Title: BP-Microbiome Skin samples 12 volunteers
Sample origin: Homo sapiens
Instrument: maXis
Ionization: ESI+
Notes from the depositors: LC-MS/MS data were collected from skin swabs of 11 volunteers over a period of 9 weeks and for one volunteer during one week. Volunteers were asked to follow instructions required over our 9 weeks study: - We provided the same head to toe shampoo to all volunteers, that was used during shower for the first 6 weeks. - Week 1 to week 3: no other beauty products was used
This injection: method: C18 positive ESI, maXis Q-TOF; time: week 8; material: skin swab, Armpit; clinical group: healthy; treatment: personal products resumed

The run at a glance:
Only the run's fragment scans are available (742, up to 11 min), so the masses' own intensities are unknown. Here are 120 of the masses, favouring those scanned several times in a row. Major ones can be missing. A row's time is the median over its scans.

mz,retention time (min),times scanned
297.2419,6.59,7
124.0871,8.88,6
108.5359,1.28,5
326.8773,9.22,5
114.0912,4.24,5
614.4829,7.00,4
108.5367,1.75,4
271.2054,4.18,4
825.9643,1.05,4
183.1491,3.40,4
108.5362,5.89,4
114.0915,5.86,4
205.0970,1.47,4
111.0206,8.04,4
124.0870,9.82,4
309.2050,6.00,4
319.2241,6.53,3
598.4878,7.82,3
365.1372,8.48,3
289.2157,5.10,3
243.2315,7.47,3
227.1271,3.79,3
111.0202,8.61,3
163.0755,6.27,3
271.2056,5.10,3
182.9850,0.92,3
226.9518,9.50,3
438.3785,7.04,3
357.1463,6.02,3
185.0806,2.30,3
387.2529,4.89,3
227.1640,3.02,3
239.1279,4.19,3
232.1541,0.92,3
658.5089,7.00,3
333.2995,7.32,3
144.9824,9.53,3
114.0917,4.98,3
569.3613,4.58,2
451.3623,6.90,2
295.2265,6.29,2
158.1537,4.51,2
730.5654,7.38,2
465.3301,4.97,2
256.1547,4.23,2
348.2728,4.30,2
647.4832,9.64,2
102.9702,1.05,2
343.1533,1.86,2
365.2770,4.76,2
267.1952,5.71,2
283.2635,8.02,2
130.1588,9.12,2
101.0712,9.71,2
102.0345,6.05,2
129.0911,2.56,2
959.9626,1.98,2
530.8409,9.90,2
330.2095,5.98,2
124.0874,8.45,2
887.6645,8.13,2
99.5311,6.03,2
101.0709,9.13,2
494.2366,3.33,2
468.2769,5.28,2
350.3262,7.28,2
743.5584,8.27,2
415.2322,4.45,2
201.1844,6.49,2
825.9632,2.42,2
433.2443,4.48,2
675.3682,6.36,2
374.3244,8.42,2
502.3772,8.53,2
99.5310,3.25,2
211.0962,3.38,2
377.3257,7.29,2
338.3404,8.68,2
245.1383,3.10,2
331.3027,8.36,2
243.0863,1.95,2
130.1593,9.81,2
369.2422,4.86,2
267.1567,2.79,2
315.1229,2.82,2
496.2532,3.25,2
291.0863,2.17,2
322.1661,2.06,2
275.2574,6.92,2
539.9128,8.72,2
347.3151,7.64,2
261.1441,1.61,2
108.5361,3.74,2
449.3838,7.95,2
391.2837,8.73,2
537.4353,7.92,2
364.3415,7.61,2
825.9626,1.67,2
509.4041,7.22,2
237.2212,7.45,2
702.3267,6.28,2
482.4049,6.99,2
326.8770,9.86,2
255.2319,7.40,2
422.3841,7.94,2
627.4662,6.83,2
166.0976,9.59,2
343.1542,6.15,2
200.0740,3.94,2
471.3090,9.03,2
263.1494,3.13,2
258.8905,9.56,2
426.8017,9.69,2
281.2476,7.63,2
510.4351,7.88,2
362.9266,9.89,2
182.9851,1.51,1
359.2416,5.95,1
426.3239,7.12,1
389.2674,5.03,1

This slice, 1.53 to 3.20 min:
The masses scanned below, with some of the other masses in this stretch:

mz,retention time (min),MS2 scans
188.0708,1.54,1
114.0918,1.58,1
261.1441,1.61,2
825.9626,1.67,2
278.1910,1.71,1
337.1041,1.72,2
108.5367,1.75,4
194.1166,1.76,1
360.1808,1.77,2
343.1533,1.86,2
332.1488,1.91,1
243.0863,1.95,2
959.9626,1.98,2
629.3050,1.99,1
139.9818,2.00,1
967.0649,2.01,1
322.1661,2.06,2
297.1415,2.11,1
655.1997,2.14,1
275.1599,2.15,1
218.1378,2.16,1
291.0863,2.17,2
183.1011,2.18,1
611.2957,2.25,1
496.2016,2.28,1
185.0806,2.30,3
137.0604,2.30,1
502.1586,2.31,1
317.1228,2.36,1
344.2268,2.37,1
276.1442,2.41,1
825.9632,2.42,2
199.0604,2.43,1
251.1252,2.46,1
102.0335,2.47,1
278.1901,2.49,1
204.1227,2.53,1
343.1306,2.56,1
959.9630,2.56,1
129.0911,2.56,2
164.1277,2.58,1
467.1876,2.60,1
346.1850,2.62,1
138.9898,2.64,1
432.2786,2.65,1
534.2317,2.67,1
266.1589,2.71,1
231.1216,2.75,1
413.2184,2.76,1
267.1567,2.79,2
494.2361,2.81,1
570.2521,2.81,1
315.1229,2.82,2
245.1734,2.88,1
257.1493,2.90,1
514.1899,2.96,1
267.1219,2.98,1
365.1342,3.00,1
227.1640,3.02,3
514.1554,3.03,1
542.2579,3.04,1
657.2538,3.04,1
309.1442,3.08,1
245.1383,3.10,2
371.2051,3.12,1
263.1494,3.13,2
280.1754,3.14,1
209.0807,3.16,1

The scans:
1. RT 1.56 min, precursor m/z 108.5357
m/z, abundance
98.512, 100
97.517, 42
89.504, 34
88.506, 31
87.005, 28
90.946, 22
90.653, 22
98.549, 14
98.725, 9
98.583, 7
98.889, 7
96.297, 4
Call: Likely inorganic or metal-containing ion. This scan alone may not settle the call.

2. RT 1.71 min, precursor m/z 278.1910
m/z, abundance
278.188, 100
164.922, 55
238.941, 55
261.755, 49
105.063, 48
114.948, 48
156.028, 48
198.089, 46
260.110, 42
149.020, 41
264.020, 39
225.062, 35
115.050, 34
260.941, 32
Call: Best ion formula, uncertain: C20H24N+. This scan alone may not settle the call. Much of the strong signal is not assigned to this ion.

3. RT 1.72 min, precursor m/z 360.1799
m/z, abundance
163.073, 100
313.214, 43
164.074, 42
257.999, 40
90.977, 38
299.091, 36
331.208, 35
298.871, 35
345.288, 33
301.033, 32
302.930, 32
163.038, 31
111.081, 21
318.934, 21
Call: Best ion formula, uncertain: C20H26NO5+. This scan alone may not settle the call. Much of the strong signal is not assigned to this ion.

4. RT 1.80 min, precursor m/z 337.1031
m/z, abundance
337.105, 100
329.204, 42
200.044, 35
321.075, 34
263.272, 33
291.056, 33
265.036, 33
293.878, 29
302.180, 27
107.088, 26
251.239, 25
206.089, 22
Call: Best ion formula, uncertain: C18H18NaO5+. This ion alone may not settle the call. Much of the strong signal is not assigned to this ion.

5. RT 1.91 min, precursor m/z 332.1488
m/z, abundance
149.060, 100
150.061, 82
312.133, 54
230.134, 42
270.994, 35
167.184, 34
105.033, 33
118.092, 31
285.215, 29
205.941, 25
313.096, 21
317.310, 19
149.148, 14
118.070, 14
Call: Best ion formula, uncertain: C18H22NO5+. This scan alone may not settle the call. Much of the strong signal is not assigned to this ion.

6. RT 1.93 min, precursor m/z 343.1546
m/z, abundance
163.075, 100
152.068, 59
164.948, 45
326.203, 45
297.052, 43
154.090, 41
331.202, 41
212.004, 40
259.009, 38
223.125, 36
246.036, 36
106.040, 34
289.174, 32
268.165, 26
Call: Best ion formula, uncertain: C20H23O5+. This scan alone may not settle the call. Much of the strong signal is not assigned to this ion.

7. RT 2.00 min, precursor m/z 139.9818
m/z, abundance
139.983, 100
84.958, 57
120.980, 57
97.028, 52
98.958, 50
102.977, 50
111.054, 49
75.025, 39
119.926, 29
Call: Likely inorganic or metal-containing ion. This scan alone may not settle the call.

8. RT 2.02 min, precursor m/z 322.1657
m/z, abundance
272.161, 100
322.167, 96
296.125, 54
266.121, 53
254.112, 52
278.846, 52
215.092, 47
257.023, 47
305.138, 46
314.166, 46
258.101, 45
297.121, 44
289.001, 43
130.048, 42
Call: Mass differences fit NH3 to 305.138.

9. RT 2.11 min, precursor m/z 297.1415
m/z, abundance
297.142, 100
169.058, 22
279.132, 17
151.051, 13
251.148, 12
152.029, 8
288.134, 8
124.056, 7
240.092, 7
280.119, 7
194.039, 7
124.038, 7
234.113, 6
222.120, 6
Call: Best ion formula, uncertain: C12H22N2NaO5+. This scan alone may not settle the call.

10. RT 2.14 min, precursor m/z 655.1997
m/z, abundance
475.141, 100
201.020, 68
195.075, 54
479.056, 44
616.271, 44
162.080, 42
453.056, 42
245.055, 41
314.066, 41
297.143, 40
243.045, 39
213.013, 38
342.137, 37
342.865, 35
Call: Unassigned.

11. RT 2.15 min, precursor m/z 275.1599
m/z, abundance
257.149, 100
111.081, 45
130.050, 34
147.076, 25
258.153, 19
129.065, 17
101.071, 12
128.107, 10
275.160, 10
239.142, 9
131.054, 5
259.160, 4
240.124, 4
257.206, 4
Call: Tentatively N(2)-(3-hydroxy-3-methylhexanoyl)-glutamine, CCCC(C)(O)CC(=O)NC(CCC(N)=O)C(=O)O (C12H22N2O5, [M+H]+). Likely class: Carboxylic acids and derivatives.
Chance of each structure for C12H22N2O5 [M+H]+:
- N(2)-(3-hydroxy-3-methylhexanoyl)-glutamine, CCCC(C)(O)CC(=O)NC(CCC(N)=O)C(=O)O, p=59%
- something else, p=41%
Peak formulas, by exact mass:
- 101.071 = C4H9N2O+
- 111.081 = C7H11O+
- 128.107 = C7H14NO+
- 129.065 = C5H9N2O2+
- 130.050 = C5H8NO3+
- 147.076 = C5H11N2O3+
- 257.149 = C12H21N2O4+
- 275.160 = C12H23N2O5+ (precursor)

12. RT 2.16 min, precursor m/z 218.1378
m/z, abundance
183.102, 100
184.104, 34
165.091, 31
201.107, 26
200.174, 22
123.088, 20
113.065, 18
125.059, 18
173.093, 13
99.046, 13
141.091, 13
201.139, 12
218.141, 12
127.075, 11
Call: C10H20NO4+; most likely C10H16O4 as [M+NH4]+. No structure assigned. This scan alone may not settle the call.
Chance of each structure for C10H16O4 [M+NH4]+:
- 6,9-dioxo-decanoic acid, CC(=O)CCC(=O)CCCCC(=O)O, p=6%
- 2-[1-(carboxymethyl)cyclohexyl]acetic acid, O=C(O)CC1(CC(=O)O)CCCCC1, p=4%
- CC12CCC3(C)C(C)(OOC3(C)O1)O2, p=3%
- something else, p=87%
Peak formulas, by exact mass:
- 125.059 = C7H9O2+
- 127.075 = C7H11O2+
- 141.091 = C8H13O2+
- 165.091 = C10H13O2+
- 183.102 = C10H15O3+
- 218.141 = C10H20NO4+ (precursor)

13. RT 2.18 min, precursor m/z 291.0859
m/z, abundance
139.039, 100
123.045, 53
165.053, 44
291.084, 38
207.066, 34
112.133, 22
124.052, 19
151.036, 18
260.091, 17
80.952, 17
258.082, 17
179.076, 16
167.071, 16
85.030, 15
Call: The ion is C15H15O6+. Likely class: Flavonoids.
Chance of each structure for C15H14O6 [M+H]+:
- epicatechin, Oc1cc(O)c2c(c1)OC(c1ccc(O)c(O)c1)C(O)C2, p=24%
- 2-(2,3-dihydroxyphenyl)-3,4-dihydro-2H-chromene-3,5,7-triol, Oc1cc(O)c2c(c1)OC(c1cccc(O)c1O)C(O)C2, p=5%
- 3`,4,4`,5,7-Pentahydroxyflavan, Oc1cc(O)c2c(c1)OC(c1ccc(O)c(O)c1)CC2O, p=4%
- something else, p=67%
Peak formulas, by exact mass:
- 123.045 = C7H7O2+
- 139.039 = C7H7O3+
- 165.053 = C9H9O3+
- 167.071 = C9H11O3+
- 207.066 = C11H11O4+
- 291.084 = C15H15O6+ (precursor)

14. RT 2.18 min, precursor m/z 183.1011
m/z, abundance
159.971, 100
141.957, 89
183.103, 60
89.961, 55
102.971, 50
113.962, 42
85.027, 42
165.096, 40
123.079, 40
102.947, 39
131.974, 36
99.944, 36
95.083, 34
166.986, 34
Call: The ion is C10H15O3+. This scan alone may not settle the call. Much of the strong signal is not assigned to this ion.

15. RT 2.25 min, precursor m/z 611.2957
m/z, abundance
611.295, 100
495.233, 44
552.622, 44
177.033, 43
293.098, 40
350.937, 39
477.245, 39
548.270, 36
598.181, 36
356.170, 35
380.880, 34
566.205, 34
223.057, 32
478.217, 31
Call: Candidate ion formulas, none certain: C33H43N2O9+ 0.12.

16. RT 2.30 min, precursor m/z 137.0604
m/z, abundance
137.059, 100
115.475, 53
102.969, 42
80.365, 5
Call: The ion is C8H9O2+. This scan alone may not settle the call.

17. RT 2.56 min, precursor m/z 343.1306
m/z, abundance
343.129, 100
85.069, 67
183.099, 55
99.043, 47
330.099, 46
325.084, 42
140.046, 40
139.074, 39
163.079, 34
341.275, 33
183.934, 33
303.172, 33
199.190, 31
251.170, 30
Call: Best ion formula, uncertain: C13H24N2NaO5S+. This spectrum alone may not be enough to confirm it.

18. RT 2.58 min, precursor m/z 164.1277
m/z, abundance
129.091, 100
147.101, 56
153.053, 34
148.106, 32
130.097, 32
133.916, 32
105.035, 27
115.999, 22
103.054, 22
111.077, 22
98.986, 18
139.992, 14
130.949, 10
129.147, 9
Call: Best ion formula, uncertain: C7H18NO3+. Much of the strong signal is not assigned to this ion.

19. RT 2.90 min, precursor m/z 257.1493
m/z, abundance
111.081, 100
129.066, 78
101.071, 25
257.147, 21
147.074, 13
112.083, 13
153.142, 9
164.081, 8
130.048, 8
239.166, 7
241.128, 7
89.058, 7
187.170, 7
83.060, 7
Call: C12H21N2O4+; most likely C12H20N2O4 as [M+H]+. No structure assigned. Likely class: Carboxylic acids and derivatives.
Peak formulas, by exact mass:
- 83.060 = C4H7N2+
- 89.058 = C4H9O2+
- 101.071 = C4H9N2O+
- 111.081 = C7H11O+
- 129.066 = C5H9N2O2+
- 257.147 = C12H21N2O4+ (precursor)

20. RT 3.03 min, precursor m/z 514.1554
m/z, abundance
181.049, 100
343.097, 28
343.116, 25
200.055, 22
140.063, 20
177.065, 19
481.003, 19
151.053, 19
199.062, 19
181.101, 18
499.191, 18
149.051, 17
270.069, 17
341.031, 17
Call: Best ion formula, uncertain: C22H28NO13+.
Peak formulas, by exact mass:
- 151.053 = C12H7+
- 181.049 = C9H9O4+
- 181.101 = C14H13+
- 200.055 = C8H10NO5+
- 343.116 = C19H19O6+

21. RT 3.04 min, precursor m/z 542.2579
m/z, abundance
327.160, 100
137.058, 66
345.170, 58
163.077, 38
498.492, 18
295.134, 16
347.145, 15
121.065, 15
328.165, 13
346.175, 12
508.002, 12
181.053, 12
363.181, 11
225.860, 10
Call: Best ion formula, uncertain: C26H40NO11+.

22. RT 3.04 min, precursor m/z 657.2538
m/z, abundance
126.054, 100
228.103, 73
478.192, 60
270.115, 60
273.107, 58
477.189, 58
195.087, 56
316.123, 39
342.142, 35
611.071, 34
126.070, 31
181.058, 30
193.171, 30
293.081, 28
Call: Mass differences fit C6H12O6 to 477.189.

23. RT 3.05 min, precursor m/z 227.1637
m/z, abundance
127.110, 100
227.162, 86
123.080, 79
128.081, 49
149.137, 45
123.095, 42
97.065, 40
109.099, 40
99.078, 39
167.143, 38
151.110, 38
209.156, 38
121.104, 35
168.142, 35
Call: Best ion formula, uncertain: C13H23O3+. Much of the strong signal is not assigned to this ion.

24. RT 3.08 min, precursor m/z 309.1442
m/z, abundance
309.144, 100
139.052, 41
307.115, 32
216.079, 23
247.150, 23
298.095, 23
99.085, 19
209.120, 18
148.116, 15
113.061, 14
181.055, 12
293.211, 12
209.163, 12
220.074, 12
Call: Best ion formula, uncertain: C15H21N2O5+. This scan alone may not settle the call.

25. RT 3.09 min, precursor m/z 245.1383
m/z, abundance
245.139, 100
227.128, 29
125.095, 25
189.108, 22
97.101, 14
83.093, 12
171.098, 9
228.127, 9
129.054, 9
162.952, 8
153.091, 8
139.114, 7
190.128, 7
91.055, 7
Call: The ion is C12H21O5+.

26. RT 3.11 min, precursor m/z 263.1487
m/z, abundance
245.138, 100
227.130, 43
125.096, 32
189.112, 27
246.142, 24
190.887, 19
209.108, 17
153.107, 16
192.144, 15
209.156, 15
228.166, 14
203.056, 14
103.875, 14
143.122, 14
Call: Best ion formula, uncertain: C12H23O6+.

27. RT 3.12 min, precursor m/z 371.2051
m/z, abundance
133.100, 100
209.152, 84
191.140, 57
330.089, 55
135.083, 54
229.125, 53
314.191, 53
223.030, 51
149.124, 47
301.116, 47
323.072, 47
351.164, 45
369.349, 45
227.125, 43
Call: The ion is C19H31O7+. This scan alone may not settle the call. Much of the strong signal is not assigned to this ion.

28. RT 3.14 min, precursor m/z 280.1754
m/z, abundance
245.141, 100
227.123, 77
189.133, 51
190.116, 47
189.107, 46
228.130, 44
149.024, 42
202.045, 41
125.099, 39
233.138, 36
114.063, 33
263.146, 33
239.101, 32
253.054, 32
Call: Best ion formula, uncertain: C12H26NO6+. Much of the strong signal is not assigned to this ion.

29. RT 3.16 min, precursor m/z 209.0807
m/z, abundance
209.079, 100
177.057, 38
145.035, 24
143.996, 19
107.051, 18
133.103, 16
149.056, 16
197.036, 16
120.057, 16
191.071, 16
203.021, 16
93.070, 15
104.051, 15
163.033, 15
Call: C11H13O4+; most likely C11H12O4 as [M+H]+. No structure assigned. Much of the strong signal is not assigned to this ion.

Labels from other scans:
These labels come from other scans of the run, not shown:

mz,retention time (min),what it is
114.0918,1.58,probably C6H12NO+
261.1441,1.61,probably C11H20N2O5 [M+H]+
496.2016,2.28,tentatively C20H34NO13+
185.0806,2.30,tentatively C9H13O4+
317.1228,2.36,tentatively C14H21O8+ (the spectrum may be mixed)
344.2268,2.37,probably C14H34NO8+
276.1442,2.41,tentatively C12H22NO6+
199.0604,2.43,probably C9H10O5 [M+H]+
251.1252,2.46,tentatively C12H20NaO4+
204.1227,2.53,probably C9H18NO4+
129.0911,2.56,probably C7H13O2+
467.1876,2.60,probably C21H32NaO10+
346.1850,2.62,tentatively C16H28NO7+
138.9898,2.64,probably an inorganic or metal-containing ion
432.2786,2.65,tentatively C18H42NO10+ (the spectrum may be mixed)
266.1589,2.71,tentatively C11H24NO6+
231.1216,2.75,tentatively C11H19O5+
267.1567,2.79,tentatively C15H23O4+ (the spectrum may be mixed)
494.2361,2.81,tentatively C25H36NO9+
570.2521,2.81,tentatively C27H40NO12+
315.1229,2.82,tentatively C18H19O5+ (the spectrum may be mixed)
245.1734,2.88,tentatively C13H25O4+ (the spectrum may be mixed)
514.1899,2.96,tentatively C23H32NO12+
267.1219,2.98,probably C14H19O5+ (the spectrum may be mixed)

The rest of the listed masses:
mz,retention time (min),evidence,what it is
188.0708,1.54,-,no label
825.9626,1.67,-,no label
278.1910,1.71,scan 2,tentatively C20H24N+ (the spectrum may be mixed)
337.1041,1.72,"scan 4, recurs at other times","tentatively C18H18NaO5+ (the spectrum may be mixed) (perhaps background, or a peak's tail)"
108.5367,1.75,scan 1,probably an inorganic or metal-containing ion
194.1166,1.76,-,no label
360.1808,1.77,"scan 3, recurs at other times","tentatively C20H26NO5+ (the spectrum may be mixed) (perhaps background, or a peak's tail)"
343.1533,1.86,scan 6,tentatively C20H23O5+ (the spectrum may be mixed)
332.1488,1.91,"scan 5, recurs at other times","tentatively C18H22NO5+ (the spectrum may be mixed) (perhaps background, or a peak's tail)"
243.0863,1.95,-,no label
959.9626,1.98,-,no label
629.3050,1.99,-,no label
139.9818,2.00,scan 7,probably an inorganic or metal-containing ion
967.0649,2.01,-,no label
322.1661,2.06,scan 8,no label
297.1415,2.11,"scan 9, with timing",probably [M+Na]+ of the molecule that gives 275.1599 (tentatively N(2)-(3-hydroxy-3-methylhexanoyl)-glutamine)
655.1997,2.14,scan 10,no label
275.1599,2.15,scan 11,"tentatively N(2)-(3-hydroxy-3-methylhexanoyl)-glutamine, C12H22N2O5 [M+H]+"
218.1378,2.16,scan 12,probably C10H16O4 [M+NH4]+
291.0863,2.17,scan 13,C15H15O6+
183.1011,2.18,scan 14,probably C10H15O3+ (the spectrum may be mixed)
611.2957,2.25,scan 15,no label
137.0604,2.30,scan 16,probably C8H9O2+
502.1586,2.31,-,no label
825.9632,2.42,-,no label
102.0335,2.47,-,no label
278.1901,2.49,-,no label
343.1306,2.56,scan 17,tentatively C13H24N2NaO5S+
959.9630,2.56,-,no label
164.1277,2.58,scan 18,tentatively C7H18NO3+ (the spectrum may be mixed)
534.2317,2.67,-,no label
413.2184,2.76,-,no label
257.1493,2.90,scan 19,probably C12H20N2O4 [M+H]+
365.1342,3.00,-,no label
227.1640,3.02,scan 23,tentatively C13H23O3+ (the spectrum may be mixed)
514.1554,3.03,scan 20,tentatively C22H28NO13+
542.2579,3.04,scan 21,tentatively C26H40NO11+
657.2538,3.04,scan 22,no label
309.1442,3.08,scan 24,tentatively C15H21N2O5+
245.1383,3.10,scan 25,probably C12H21O5+
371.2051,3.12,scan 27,probably C19H31O7+ (the spectrum may be mixed)
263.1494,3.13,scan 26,tentatively C12H23O6+
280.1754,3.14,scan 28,tentatively C12H26NO6+ (the spectrum may be mixed)
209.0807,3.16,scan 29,probably C11H12O4 [M+H]+ (the spectrum may be mixed)

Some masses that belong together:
- At 2.15 min, 2 masses probably come from one molecule, tentatively N(2)-(3-hydroxy-3-methylhexanoyl)-glutamine (C12H22N2O5): 275.1599 [M+H]+ and 297.1415 [M+Na]+.